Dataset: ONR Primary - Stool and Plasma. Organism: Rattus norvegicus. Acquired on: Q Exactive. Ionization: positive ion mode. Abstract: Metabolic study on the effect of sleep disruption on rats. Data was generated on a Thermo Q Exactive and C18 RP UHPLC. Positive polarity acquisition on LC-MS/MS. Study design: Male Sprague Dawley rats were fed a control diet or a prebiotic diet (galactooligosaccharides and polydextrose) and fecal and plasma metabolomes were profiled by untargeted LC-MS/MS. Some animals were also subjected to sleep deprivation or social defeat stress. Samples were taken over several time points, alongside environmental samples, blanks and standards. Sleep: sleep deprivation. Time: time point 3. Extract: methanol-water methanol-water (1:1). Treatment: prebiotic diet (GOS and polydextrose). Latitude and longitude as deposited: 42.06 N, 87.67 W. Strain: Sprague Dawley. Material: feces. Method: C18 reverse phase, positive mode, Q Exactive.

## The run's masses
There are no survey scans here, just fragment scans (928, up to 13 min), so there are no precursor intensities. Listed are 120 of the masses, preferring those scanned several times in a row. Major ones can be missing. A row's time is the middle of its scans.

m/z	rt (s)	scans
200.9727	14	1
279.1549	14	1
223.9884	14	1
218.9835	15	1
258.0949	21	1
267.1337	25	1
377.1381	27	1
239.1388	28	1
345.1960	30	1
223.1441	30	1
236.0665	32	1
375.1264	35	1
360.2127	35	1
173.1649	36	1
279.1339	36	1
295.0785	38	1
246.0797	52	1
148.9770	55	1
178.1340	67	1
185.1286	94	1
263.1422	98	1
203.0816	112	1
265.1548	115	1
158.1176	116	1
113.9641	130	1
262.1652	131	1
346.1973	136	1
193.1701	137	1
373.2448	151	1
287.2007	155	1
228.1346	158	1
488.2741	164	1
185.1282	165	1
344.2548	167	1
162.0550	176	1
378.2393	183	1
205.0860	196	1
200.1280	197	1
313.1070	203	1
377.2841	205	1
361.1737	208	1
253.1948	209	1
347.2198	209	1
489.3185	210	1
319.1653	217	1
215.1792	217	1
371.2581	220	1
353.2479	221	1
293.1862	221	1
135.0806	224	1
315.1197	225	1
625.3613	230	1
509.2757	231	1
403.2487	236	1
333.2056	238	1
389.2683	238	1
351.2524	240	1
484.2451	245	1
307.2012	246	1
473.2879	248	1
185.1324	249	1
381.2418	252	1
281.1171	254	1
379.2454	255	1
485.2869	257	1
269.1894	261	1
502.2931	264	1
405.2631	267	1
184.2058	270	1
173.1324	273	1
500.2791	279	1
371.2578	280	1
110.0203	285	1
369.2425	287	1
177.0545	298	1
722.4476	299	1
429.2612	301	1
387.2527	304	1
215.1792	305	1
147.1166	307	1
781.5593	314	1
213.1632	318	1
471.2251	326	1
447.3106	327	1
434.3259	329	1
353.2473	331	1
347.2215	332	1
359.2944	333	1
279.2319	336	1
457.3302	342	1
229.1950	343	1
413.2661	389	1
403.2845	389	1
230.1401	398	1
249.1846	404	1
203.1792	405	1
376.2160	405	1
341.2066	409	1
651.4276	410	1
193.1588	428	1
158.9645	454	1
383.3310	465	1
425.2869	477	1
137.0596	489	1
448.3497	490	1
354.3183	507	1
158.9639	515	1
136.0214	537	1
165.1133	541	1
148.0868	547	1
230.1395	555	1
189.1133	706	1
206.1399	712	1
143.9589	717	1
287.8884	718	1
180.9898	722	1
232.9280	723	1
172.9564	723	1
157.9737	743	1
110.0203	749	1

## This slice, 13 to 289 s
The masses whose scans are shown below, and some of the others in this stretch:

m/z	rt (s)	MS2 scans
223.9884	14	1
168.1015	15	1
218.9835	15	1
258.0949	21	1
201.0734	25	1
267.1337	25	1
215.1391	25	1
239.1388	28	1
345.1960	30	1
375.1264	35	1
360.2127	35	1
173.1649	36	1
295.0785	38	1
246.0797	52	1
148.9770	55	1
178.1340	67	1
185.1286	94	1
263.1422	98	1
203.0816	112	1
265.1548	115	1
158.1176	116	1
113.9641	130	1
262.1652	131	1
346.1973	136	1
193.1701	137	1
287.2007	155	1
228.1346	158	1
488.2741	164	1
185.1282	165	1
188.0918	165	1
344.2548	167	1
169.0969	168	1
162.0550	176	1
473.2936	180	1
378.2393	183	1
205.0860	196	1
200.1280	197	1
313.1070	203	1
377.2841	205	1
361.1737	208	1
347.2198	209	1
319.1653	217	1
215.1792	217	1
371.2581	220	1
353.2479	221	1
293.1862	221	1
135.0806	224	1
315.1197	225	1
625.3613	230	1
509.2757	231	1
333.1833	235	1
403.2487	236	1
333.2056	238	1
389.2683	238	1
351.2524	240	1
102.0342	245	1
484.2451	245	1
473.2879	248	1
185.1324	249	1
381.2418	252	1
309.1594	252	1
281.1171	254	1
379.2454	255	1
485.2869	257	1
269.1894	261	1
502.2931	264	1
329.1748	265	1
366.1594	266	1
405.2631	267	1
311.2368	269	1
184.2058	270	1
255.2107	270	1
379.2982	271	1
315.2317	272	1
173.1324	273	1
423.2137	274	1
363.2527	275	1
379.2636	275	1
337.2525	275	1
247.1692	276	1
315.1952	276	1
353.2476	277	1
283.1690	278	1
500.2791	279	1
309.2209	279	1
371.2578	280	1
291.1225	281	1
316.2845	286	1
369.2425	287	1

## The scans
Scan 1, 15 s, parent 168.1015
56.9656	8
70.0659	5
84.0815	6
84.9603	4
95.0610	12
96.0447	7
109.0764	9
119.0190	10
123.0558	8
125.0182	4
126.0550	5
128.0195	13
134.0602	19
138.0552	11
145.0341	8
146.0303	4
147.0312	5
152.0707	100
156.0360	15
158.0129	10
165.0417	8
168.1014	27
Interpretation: Tentative composition C9H14NO2+.
Peak formulas, by exact mass:
70.0659 = C4H8N+
84.0815 = C5H10N+
96.0447 = C5H6NO+
126.0550 = C6H8NO2+
134.0602 = C8H8NO+
138.0552 = C7H8NO2+
152.0707 = C8H10NO2+
168.1014 = C9H14NO2+ (precursor)

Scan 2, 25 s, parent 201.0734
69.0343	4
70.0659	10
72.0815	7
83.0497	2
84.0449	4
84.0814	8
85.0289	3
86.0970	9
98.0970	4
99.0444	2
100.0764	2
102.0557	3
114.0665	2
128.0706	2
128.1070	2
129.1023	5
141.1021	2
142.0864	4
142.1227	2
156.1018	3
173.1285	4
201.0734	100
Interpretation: By mass alone: 128.0706 C6H10NO2+, 84.0449 C4H6NO+. Commonly read as 84.0449 (glutamate or glutamine fragment), though other structures fit.

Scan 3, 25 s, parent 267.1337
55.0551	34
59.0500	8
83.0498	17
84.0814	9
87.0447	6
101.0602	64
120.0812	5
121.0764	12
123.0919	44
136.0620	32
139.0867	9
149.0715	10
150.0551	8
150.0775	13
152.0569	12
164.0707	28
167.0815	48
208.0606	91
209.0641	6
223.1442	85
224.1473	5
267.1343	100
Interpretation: Tentative composition C13H19N2O4+. This scan alone may not settle the call.
Peak formulas, by exact mass:
55.0551 = C4H7+
59.0500 = C3H7O+
83.0498 = C5H7O+
84.0814 = C5H10N+
87.0447 = C4H7O2+
101.0602 = C5H9O2+
120.0812 = C8H10N+
121.0764 = C7H9N2+
123.0919 = C7H11N2+
139.0867 = C7H11N2O+
149.0715 = C8H9N2O+
150.0551 = C8H8NO2+
164.0707 = C9H10NO2+
167.0815 = C8H11N2O2+
208.0606 = C10H10NO4+
223.1442 = C12H19N2O2+
267.1343 = C13H19N2O4+ (precursor)

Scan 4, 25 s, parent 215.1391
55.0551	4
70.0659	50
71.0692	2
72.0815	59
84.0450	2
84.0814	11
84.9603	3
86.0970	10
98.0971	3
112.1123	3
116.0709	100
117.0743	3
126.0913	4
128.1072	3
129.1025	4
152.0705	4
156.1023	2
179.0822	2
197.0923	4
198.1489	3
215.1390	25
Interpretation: Likely Valylproline, CC(C)C(N)C(=O)N1CCCC1C(=O)O or a close isomer (C10H18N2O3, [M+H]+). Likely class: Carboxylic acids and derivatives.
Peak formulas, by exact mass:
70.0659 = C4H8N+
72.0815 = C4H10N+
84.0814 = C5H10N+
86.0970 = C5H12N+
116.0709 = C5H10NO2+
215.1390 = C10H19N2O3+ (precursor)

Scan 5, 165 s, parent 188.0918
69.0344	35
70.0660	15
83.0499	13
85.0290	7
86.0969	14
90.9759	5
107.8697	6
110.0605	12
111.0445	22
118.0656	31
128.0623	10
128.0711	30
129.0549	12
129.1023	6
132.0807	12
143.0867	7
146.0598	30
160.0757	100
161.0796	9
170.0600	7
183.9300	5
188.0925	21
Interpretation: Tentative composition C8H14NO4+.

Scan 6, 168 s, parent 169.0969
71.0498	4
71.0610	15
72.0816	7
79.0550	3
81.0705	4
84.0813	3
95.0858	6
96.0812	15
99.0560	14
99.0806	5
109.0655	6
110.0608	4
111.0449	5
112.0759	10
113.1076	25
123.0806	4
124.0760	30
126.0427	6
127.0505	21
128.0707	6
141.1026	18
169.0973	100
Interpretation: [M+H]+ of C8H12N2O2; best candidate, uncertain: Cyclo-(dehydroAla-l-Val), C=C1NC(=O)C(C(C)C)NC1=O.
Peak formulas, by exact mass:
71.0498 = C4H7O+
71.0610 = C3H7N2+
72.0816 = C4H10N+
79.0550 = C6H7+
81.0705 = C6H9+
84.0813 = C5H10N+
95.0858 = C7H11+
96.0812 = C6H10N+
99.0560 = C4H7N2O+
99.0806 = C6H11O+
109.0655 = C7H9O+
110.0608 = C6H8NO+
111.0449 = C6H7O2+
112.0759 = C6H10NO+
113.1076 = C6H13N2+
124.0760 = C7H10NO+
126.0427 = C5H6N2O2+•
127.0505 = C5H7N2O2+
128.0707 = C6H10NO2+
141.1026 = C7H13N2O+
169.0973 = C8H13N2O2+ (precursor)
Ranked candidates for C8H12N2O2 [M+H]+:
Cyclo-(dehydroAla-l-Val), C=C1NC(=O)C(C(C)C)NC1=O: 57%
not listed: 43%

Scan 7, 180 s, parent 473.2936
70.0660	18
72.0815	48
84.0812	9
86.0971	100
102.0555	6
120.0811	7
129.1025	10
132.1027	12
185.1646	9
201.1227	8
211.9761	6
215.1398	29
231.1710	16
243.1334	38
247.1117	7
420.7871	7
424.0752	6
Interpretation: By mass alone: 132.1027 C6H14NO2+, 129.1025 C6H13N2O+, 120.0811 C8H10N+, 102.0555 C4H8NO2+, 86.0971 C5H12N+, 84.0812 C5H10N+. Commonly read as 86.0971 (leucine or isoleucine immonium), though other structures fit.

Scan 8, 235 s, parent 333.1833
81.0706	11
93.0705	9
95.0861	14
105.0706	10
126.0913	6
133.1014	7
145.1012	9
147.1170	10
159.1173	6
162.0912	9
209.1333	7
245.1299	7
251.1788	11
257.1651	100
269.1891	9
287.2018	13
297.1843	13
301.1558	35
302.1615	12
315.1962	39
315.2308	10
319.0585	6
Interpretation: By mass alone: 159.1173 C12H15+, 147.1170 C11H15+, 145.1012 C11H13+, 133.1014 C10H13+, 126.0913 C7H12NO+, 105.0706 C8H9+, 95.0861 C7H11+, 93.0705 C7H9+.

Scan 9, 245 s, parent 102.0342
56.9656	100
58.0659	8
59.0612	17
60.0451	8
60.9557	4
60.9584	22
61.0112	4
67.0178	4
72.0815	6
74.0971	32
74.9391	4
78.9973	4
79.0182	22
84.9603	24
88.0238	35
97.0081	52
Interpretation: No annotation.

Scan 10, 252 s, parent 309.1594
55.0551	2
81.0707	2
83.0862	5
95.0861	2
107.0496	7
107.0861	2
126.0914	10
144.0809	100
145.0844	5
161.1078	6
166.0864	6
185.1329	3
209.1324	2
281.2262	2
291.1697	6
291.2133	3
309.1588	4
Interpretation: Tentative composition C19H21N2O2+.
Peak formulas, by exact mass:
83.0862 = C6H11+
107.0496 = C7H7O+
126.0914 = C7H12NO+
144.0809 = C10H10N+
161.1078 = C10H13N2+
166.0864 = C9H12NO2+
309.1588 = C19H21N2O2+ (precursor)

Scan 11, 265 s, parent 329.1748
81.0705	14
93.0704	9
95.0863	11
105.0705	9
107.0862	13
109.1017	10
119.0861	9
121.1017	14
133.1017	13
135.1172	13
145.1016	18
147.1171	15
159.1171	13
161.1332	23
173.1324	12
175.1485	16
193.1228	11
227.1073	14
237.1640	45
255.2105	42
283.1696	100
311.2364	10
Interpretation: Ion formula C20H25O4+; adduct and structure open.
Peak formulas, by exact mass:
81.0705 = C6H9+
93.0704 = C7H9+
95.0863 = C7H11+
105.0705 = C8H9+
107.0862 = C8H11+
109.1017 = C8H13+
119.0861 = C9H11+
121.1017 = C9H13+
133.1017 = C10H13+
135.1172 = C10H15+
145.1016 = C11H13+
147.1171 = C11H15+
159.1171 = C12H15+
161.1332 = C12H17+
173.1324 = C13H17+
175.1485 = C13H19+
193.1228 = C12H17O2+
227.1073 = C15H15O2+
237.1640 = C18H21+
283.1696 = C19H23O2+

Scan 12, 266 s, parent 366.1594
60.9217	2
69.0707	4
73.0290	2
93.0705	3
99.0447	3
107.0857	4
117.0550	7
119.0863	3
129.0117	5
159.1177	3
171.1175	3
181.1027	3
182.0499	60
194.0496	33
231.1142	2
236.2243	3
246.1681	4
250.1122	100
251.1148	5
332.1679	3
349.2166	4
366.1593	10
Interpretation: Ion C16H24N5O3S+, likely [M+H]+ of C16H23N5O3S; structure open. Likely class: Purine nucleosides.
Peak formulas, by exact mass:
117.0550 = C5H9O3+
129.0117 = C4H5N2OS+
182.0499 = C6H8N5S+
194.0496 = C7H8N5S+
250.1122 = C11H16N5S+
366.1593 = C16H24N5O3S+ (precursor)
Ranked candidates for C16H23N5O3S [M+H]+:
CSc1nc(NCC=C(C)C)c2ncn(C3CC(O)C(CO)O3)c2n1 (in silico): 19%
not listed: 81%

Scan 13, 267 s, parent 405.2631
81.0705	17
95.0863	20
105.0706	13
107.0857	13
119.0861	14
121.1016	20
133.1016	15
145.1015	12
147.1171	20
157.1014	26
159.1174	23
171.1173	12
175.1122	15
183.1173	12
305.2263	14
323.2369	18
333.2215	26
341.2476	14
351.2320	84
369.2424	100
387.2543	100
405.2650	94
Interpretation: Ion C24H37O5+, likely [M+H]+ of C24H36O5; structure open. Likely class: Steroids and steroid derivatives.
Peak formulas, by exact mass:
81.0705 = C6H9+
95.0863 = C7H11+
105.0706 = C8H9+
107.0857 = C8H11+
119.0861 = C9H11+
121.1016 = C9H13+
133.1016 = C10H13+
145.1015 = C11H13+
147.1171 = C11H15+
157.1014 = C12H13+
159.1174 = C12H15+
171.1173 = C13H15+
175.1122 = C12H15O+
183.1173 = C14H15+
305.2263 = C23H29+
323.2369 = C23H31O+
333.2215 = C24H29O+
341.2476 = C23H33O2+
351.2320 = C24H31O2+
369.2424 = C24H33O3+
387.2543 = C24H35O4+
405.2650 = C24H37O5+ (precursor)
Ranked candidates for C24H36O5 [M+H]+:
12alpha-hydroxy-3,7-diketocholanic acid, CC(CCC(=O)O)C1CCC2C3C(=O)CC4CC(=O)CCC4(C)C3CC(O)C12C: 15%
3alpha,12alpha-Dihydroxy-6-oxo-5beta-chol-7-en-24-oic Acid, CC(CCC(=O)O)C1CCC2C3=CC(=O)C4CC(O)CCC4(C)C3CC(O)C21C: 9%
6,7-diketolithocholic acid, CC(CCC(=O)O)C1CCC2C3C(=O)C(=O)C4CC(O)CCC4(C)C3CCC12C: 4%
3alpha-Hydroxy-1,7-dioxo-5beta-cholan-24-oic Acid, CC(CCC(=O)O)C1CCC2C3C(=O)CC4CC(O)CC(=O)C4(C)C3CCC12C: 4%
2beta,3beta-Dihydroxy-6-oxo-5alpha-chol-7-en-24-oic acid, CC(CCC(=O)O)C1CCC2C3=CC(=O)C4CC(O)C(O)CC4(C)C3CCC21C: 3%
not listed: 65%

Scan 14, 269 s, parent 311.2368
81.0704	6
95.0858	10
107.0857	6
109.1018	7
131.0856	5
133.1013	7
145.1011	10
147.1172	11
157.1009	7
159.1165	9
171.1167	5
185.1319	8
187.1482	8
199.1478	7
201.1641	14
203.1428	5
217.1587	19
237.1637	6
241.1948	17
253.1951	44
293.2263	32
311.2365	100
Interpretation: Ion formula C22H31O+; adduct and structure open.
Peak formulas, by exact mass:
81.0704 = C6H9+
95.0858 = C7H11+
107.0857 = C8H11+
109.1018 = C8H13+
131.0856 = C10H11+
133.1013 = C10H13+
145.1011 = C11H13+
147.1172 = C11H15+
157.1009 = C12H13+
159.1165 = C12H15+
171.1167 = C13H15+
187.1482 = C14H19+
199.1478 = C15H19+
201.1641 = C15H21+
203.1428 = C14H19O+
217.1587 = C15H21O+
237.1637 = C18H21+
241.1948 = C18H25+
253.1951 = C19H25+
293.2263 = C22H29+
311.2365 = C22H31O+ (precursor)
Ranked candidates for C22H32O2 [M+H-H2O]+:
CC(C=O)C1CCC2C3=CC=C4CC(O)CCC4(C)C3CCC21C: 30%
CC#CC1(O)CCC2C3CCC4CC(=O)CCC4(C)C3CCC21C: 3%
not listed: 67%

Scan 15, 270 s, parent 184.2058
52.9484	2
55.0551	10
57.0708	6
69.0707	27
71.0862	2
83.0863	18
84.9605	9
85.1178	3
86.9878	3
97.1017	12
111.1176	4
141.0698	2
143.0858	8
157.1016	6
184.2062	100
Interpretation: Ion formula C12H26N+; adduct and structure open.
Peak formulas, by exact mass:
55.0551 = C4H7+
57.0708 = C4H9+
69.0707 = C5H9+
71.0862 = C5H11+
83.0863 = C6H11+
97.1017 = C7H13+
111.1176 = C8H15+
184.2062 = C12H26N+ (precursor)

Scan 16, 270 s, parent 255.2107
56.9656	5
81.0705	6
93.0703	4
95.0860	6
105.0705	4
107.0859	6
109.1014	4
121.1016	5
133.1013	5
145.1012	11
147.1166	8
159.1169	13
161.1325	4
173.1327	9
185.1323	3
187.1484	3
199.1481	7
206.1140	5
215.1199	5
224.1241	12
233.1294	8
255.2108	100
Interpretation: Ion formula C19H27+; adduct and structure open.
Peak formulas, by exact mass:
81.0705 = C6H9+
93.0703 = C7H9+
95.0860 = C7H11+
105.0705 = C8H9+
107.0859 = C8H11+
109.1014 = C8H13+
121.1016 = C9H13+
133.1013 = C10H13+
145.1012 = C11H13+
147.1166 = C11H15+
159.1169 = C12H15+
161.1325 = C12H17+
173.1327 = C13H17+
185.1323 = C14H17+
187.1484 = C14H19+
199.1481 = C15H19+
255.2108 = C19H27+ (precursor)
Ranked candidates:
Androsterone, CC12CCC3C(CCC4CC(O)CCC43C)C1CCC2=O as [M+H-2H2O]+: 17%
CC12CCCC1C1=CC=C3C=CCCC3(C)C1CC2 as [M+H]+: 16%
not listed: 67%

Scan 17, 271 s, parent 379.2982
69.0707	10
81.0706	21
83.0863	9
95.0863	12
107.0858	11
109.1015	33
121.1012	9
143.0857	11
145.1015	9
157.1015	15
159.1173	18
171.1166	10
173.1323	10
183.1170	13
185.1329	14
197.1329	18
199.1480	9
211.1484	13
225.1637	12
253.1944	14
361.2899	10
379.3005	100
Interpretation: Ion formula C27H39O+; adduct and structure open. Likely class: Steroids and steroid derivatives.
Peak formulas, by exact mass:
69.0707 = C5H9+
81.0706 = C6H9+
83.0863 = C6H11+
95.0863 = C7H11+
107.0858 = C8H11+
109.1015 = C8H13+
121.1012 = C9H13+
143.0857 = C11H11+
145.1015 = C11H13+
157.1015 = C12H13+
159.1173 = C12H15+
171.1166 = C13H15+
173.1323 = C13H17+
183.1170 = C14H15+
185.1329 = C14H17+
197.1329 = C15H17+
199.1480 = C15H19+
211.1484 = C16H19+
225.1637 = C17H21+
361.2899 = C27H37+
379.3005 = C27H39O+ (precursor)

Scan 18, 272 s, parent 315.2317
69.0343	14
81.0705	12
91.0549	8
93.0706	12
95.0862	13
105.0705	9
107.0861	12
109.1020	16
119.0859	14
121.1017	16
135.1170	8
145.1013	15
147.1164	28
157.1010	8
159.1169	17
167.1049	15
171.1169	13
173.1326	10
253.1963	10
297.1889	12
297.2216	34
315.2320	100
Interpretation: Ion formula C21H31O2+; adduct and structure open.
Peak formulas, by exact mass:
69.0343 = C4H5O+
81.0705 = C6H9+
91.0549 = C7H7+
93.0706 = C7H9+
95.0862 = C7H11+
105.0705 = C8H9+
107.0861 = C8H11+
109.1020 = C8H13+
119.0859 = C9H11+
121.1017 = C9H13+
135.1170 = C10H15+
145.1013 = C11H13+
147.1164 = C11H15+
157.1010 = C12H13+
159.1169 = C12H15+
171.1169 = C13H15+
173.1326 = C13H17+
253.1963 = C19H25+
297.2216 = C21H29O+
315.2320 = C21H31O2+ (precursor)
Ranked candidates:
16-Dehydropregnenolone, CC(=O)C1=CCC2C3CC=C4CC(O)CCC4(C)C3CCC12C as [M+H]+: 10%
5beta-dihydrodeoxycorticosterone, CC12CCC(=O)CC1CCC1C2CCC2(C)C(C(=O)CO)CCC12 as [M+H-H2O]+: 5%
not listed: 85%

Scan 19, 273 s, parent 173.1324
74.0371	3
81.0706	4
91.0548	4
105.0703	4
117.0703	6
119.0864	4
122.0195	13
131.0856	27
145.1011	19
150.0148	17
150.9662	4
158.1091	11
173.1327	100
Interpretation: Ion formula C13H17+; adduct and structure open.
Peak formulas, by exact mass:
81.0706 = C6H9+
91.0548 = C7H7+
105.0703 = C8H9+
117.0703 = C9H9+
119.0864 = C9H11+
131.0856 = C10H11+
145.1011 = C11H13+
158.1091 = C12H14+•
173.1327 = C13H17+ (precursor)
Ranked candidates:
4,6,7-trimethyl-1,2,3,4-tetrahydronaphthalen-1-ol, Cc1cc2c(cc1C)C(O)CCC2C as [M+H-H2O]+: 10%
2,2,4,7-tetramethyl-1,3-dihydroinden-1-ol, Cc1ccc(C)c2c1CC(C)(C)C2O as [M+H-H2O]+: 4%
1,1,6-Trimethyl-1,2-dihydronaphthalene, Cc1ccc2c(c1)C=CCC2(C)C as [M+H]+: 3%
not listed: 83%

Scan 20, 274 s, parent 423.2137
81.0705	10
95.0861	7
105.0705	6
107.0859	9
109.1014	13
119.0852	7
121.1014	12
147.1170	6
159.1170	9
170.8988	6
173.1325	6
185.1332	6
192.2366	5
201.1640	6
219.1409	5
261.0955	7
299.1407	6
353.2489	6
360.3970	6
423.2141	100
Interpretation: Tentative composition C24H32NaO5+. This ion alone may not settle the call.
Peak formulas, by exact mass:
81.0705 = C6H9+
95.0861 = C7H11+
105.0705 = C8H9+
107.0859 = C8H11+
109.1014 = C8H13+
119.0852 = C9H11+
121.1014 = C9H13+
147.1170 = C11H15+
159.1170 = C12H15+
173.1325 = C13H17+
185.1332 = C14H17+
201.1640 = C15H21+
423.2141 = C24H32NaO5+ (precursor)

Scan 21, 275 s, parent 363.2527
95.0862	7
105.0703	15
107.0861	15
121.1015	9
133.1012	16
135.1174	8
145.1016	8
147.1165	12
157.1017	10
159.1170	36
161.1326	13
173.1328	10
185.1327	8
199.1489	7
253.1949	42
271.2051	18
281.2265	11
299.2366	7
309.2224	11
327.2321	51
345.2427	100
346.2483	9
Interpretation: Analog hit: aphidicolin | CC1(CO)C(O)CCC2(C)C1CCC1CC3CC12CCC3(O)CO | [M+H-H2O]+ | delta +42.0106 | +C2H2O. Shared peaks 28, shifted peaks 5. That gives C22H35O4+. Treat the relationship as a lead only.
Peak formulas, by exact mass:
95.0862 = C7H11+
105.0703 = C8H9+
107.0861 = C8H11+
121.1015 = C9H13+
133.1012 = C10H13+
135.1174 = C10H15+
145.1016 = C11H13+
147.1165 = C11H15+
157.1017 = C12H13+
159.1170 = C12H15+
161.1326 = C12H17+
173.1328 = C13H17+
185.1327 = C14H17+
199.1489 = C15H19+
299.2366 = C21H31O+
309.2224 = C22H29O+
327.2321 = C22H31O2+
345.2427 = C22H33O3+

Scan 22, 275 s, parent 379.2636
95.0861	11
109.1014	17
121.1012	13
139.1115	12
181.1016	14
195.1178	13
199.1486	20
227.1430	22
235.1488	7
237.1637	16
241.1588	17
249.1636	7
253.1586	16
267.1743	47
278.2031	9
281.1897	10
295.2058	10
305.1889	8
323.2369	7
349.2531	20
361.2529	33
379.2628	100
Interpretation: Level 4: C26H35O2+.
Peak formulas, by exact mass:
95.0861 = C7H11+
109.1014 = C8H13+
121.1012 = C9H13+
139.1115 = C9H15O+
181.1016 = C14H13+
195.1178 = C15H15+
199.1486 = C15H19+
227.1430 = C16H19O+
235.1488 = C18H19+
237.1637 = C18H21+
241.1588 = C17H21O+
249.1636 = C19H21+
253.1586 = C18H21O+
267.1743 = C19H23O+
278.2031 = C21H26+•
295.2058 = C21H27O+
323.2369 = C23H31O+
349.2531 = C25H33O+
361.2529 = C26H33O+
379.2628 = C26H35O2+ (precursor)

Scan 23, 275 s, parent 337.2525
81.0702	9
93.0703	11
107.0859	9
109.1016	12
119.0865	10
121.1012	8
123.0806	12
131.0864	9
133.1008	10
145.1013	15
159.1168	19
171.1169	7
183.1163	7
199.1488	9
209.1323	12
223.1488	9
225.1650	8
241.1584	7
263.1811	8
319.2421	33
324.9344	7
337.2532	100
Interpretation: Ion formula C24H33O+; adduct and structure open.
Peak formulas, by exact mass:
81.0702 = C6H9+
93.0703 = C7H9+
107.0859 = C8H11+
109.1016 = C8H13+
119.0865 = C9H11+
121.1012 = C9H13+
123.0806 = C8H11O+
131.0864 = C10H11+
133.1008 = C10H13+
145.1013 = C11H13+
159.1168 = C12H15+
171.1169 = C13H15+
183.1163 = C14H15+
199.1488 = C15H19+
209.1323 = C16H17+
223.1488 = C17H19+
225.1650 = C17H21+
241.1584 = C17H21O+
319.2421 = C24H31+
337.2532 = C24H33O+ (precursor)
Ranked candidates for C24H36O3 [M+H-2H2O]+:
CC(CCC(=O)O)C1CCC2C3C(=O)CC4CC=CCC4(C)C3CCC12C (in silico): 10%
CC(CCC=O)C1CCC2C3C(=O)CC4CC(=O)CCC4(C)C3CCC12C: 6%
CC(CCC=O)C1CCC2C3CCC4CC(=O)CCC4(C)C3CC(=O)C12C: 5%
not listed: 79%

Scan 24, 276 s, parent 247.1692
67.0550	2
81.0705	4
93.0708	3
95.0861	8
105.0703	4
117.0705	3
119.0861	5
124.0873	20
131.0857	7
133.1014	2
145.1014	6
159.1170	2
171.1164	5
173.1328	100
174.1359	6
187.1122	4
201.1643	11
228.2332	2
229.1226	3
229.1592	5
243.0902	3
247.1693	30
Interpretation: Ion formula C16H23O2+; adduct and structure open.
Peak formulas, by exact mass:
95.0861 = C7H11+
105.0703 = C8H9+
119.0861 = C9H11+
131.0857 = C10H11+
145.1014 = C11H13+
171.1164 = C13H15+
173.1328 = C13H17+
201.1643 = C15H21+
229.1592 = C16H21O+
247.1693 = C16H23O2+ (precursor)

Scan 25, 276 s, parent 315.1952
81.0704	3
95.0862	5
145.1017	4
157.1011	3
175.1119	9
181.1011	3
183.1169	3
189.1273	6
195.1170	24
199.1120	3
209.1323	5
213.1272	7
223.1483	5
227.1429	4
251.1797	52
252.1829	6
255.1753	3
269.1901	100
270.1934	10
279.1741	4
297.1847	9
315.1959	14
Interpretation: Ion formula C20H27O3+; adduct and structure open. Likely class: Prenol lipids.
Peak formulas, by exact mass:
95.0862 = C7H11+
175.1119 = C12H15O+
189.1273 = C13H17O+
195.1170 = C15H15+
209.1323 = C16H17+
213.1272 = C15H17O+
223.1483 = C17H19+
251.1797 = C19H23+
269.1901 = C19H25O+
297.1847 = C20H25O2+
315.1959 = C20H27O3+ (precursor)

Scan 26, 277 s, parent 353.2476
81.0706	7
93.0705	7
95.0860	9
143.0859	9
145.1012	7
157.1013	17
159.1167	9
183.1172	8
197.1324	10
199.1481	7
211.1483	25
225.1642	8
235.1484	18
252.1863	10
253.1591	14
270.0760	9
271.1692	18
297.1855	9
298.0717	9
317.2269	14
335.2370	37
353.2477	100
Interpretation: Ion formula C24H33O2+; adduct and structure open. Likely class: Steroids and steroid derivatives.
Peak formulas, by exact mass:
81.0706 = C6H9+
93.0705 = C7H9+
95.0860 = C7H11+
143.0859 = C11H11+
145.1012 = C11H13+
157.1013 = C12H13+
159.1167 = C12H15+
183.1172 = C14H15+
197.1324 = C15H17+
199.1481 = C15H19+
211.1483 = C16H19+
225.1642 = C17H21+
235.1484 = C18H19+
253.1591 = C18H21O+
271.1692 = C18H23O2+
297.1855 = C20H25O2+
317.2269 = C24H29+
335.2370 = C24H31O+
353.2477 = C24H33O2+ (precursor)

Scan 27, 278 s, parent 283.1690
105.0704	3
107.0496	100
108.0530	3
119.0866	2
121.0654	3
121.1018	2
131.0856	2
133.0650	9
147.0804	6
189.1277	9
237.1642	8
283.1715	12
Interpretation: Ion formula C19H23O2+; adduct and structure open.
Peak formulas, by exact mass:
107.0496 = C7H7O+
133.0650 = C9H9O+
147.0804 = C10H11O+
189.1277 = C13H17O+
237.1642 = C18H21+
283.1715 = C19H23O2+ (precursor)

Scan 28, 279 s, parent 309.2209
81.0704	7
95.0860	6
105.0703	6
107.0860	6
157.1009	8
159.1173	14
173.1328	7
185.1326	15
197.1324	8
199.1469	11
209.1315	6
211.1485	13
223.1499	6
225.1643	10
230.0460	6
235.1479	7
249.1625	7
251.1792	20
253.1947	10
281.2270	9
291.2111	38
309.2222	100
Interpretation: Ion formula C22H29O+; adduct and structure open.
Peak formulas, by exact mass:
81.0704 = C6H9+
95.0860 = C7H11+
105.0703 = C8H9+
107.0860 = C8H11+
157.1009 = C12H13+
159.1173 = C12H15+
173.1328 = C13H17+
185.1326 = C14H17+
197.1324 = C15H17+
211.1485 = C16H19+
225.1643 = C17H21+
235.1479 = C18H19+
251.1792 = C19H23+
281.2270 = C21H29+
291.2111 = C22H27+
309.2222 = C22H29O+ (precursor)

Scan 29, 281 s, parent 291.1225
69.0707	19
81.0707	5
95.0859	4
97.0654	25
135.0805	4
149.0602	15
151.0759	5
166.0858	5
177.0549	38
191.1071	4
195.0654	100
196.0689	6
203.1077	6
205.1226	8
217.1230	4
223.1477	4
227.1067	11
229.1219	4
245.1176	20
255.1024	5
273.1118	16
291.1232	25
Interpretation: Ion C16H19O5+, likely [M+H]+ of C16H18O5; structure open.
Peak formulas, by exact mass:
69.0707 = C5H9+
81.0707 = C6H9+
97.0654 = C6H9O+
149.0602 = C9H9O2+
151.0759 = C9H11O2+
177.0549 = C10H9O3+
195.0654 = C10H11O4+
203.1077 = C13H15O2+
205.1226 = C13H17O2+
217.1230 = C14H17O2+
227.1067 = C15H15O2+
245.1176 = C15H17O3+
255.1024 = C16H15O3+
273.1118 = C16H17O4+
291.1232 = C16H19O5+ (precursor)

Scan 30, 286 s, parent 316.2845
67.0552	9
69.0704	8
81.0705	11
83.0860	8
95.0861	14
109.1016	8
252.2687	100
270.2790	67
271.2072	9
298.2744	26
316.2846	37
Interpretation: Ion C18H38NO3+, likely [M+H]+ of C18H37NO3; structure open.
Peak formulas, by exact mass:
67.0552 = C5H7+
69.0704 = C5H9+
81.0705 = C6H9+
83.0860 = C6H11+
95.0861 = C7H11+
109.1016 = C8H13+
252.2687 = C17H34N+
270.2790 = C17H36NO+
298.2744 = C18H36NO2+
316.2846 = C18H38NO3+ (precursor)

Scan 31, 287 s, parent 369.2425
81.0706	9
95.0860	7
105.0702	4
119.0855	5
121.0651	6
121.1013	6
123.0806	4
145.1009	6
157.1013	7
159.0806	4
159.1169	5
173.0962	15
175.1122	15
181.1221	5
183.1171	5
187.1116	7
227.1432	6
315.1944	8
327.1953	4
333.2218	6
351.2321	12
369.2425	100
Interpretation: Ion formula C24H33O3+; adduct and structure open. Likely class: Steroids and steroid derivatives.
Peak formulas, by exact mass:
81.0706 = C6H9+
95.0860 = C7H11+
105.0702 = C8H9+
119.0855 = C9H11+
121.0651 = C8H9O+
121.1013 = C9H13+
123.0806 = C8H11O+
145.1009 = C11H13+
157.1013 = C12H13+
159.0806 = C11H11O+
159.1169 = C12H15+
173.0962 = C12H13O+
175.1122 = C12H15O+
181.1221 = C11H17O2+
183.1171 = C14H15+
187.1116 = C13H15O+
227.1432 = C16H19O+
327.1953 = C21H27O3+
333.2218 = C24H29O+
351.2321 = C24H31O2+
369.2425 = C24H33O3+ (precursor)

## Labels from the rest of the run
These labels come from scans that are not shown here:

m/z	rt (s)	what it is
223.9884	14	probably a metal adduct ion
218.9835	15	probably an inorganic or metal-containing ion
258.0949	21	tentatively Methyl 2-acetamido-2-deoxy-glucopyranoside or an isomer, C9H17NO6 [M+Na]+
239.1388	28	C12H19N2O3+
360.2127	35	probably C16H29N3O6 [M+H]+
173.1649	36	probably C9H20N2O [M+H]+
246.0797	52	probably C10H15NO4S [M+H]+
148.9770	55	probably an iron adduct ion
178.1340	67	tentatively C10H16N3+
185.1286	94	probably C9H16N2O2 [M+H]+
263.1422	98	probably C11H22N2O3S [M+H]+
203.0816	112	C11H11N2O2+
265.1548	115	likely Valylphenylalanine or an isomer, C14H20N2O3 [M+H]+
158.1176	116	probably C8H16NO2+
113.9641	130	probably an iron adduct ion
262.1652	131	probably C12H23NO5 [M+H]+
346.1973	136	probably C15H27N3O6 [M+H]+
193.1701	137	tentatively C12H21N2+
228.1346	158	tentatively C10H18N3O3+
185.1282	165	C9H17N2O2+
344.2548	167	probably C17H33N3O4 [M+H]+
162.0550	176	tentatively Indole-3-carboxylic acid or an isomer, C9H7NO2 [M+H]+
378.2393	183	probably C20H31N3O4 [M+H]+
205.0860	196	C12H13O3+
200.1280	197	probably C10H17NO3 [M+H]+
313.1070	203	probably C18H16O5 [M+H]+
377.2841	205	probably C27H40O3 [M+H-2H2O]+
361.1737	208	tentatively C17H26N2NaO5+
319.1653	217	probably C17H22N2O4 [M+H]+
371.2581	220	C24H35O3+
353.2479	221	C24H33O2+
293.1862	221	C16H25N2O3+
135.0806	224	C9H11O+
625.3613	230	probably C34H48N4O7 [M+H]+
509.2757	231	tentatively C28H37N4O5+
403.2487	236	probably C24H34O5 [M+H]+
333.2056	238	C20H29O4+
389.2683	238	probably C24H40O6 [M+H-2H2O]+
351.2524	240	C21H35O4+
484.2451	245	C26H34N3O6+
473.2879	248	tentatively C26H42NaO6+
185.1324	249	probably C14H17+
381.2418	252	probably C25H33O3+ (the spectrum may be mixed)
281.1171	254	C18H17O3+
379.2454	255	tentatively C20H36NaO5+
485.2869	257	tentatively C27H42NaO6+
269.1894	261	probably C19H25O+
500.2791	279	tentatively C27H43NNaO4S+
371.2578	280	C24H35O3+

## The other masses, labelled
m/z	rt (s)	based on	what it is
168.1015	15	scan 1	tentatively C9H14NO2+
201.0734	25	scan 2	no label
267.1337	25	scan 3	tentatively C13H19N2O4+
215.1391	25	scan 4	likely Valylproline or an isomer, C10H18N2O3 [M+H]+
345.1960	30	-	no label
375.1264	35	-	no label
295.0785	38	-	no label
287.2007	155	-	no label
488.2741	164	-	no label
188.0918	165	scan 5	tentatively C8H14NO4+
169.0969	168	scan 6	tentatively Cyclo-(dehydroAla-l-Val), C8H12N2O2 [M+H]+
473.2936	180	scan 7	no label
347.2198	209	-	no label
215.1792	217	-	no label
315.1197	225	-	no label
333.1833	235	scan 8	no label
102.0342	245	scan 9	no label
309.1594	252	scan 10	tentatively C19H21N2O2+
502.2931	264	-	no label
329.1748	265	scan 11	C20H25O4+
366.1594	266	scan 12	probably C16H23N5O3S [M+H]+
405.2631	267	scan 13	probably C24H36O5 [M+H]+
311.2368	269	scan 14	C22H31O+
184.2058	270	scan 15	C12H26N+
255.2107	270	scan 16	C19H27+
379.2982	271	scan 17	C27H39O+
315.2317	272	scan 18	C21H31O2+
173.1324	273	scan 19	C13H17+
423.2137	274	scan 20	tentatively C24H32NaO5+
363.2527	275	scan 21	C22H35O4+
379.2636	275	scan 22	C26H35O2+
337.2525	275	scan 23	C24H33O+
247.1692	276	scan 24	C16H23O2+
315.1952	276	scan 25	C20H27O3+
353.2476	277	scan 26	C24H33O2+
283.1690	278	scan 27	C19H23O2+
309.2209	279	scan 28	C22H29O+
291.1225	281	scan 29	probably C16H18O5 [M+H]+
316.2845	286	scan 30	probably C18H37NO3 [M+H]+
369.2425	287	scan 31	C24H33O3+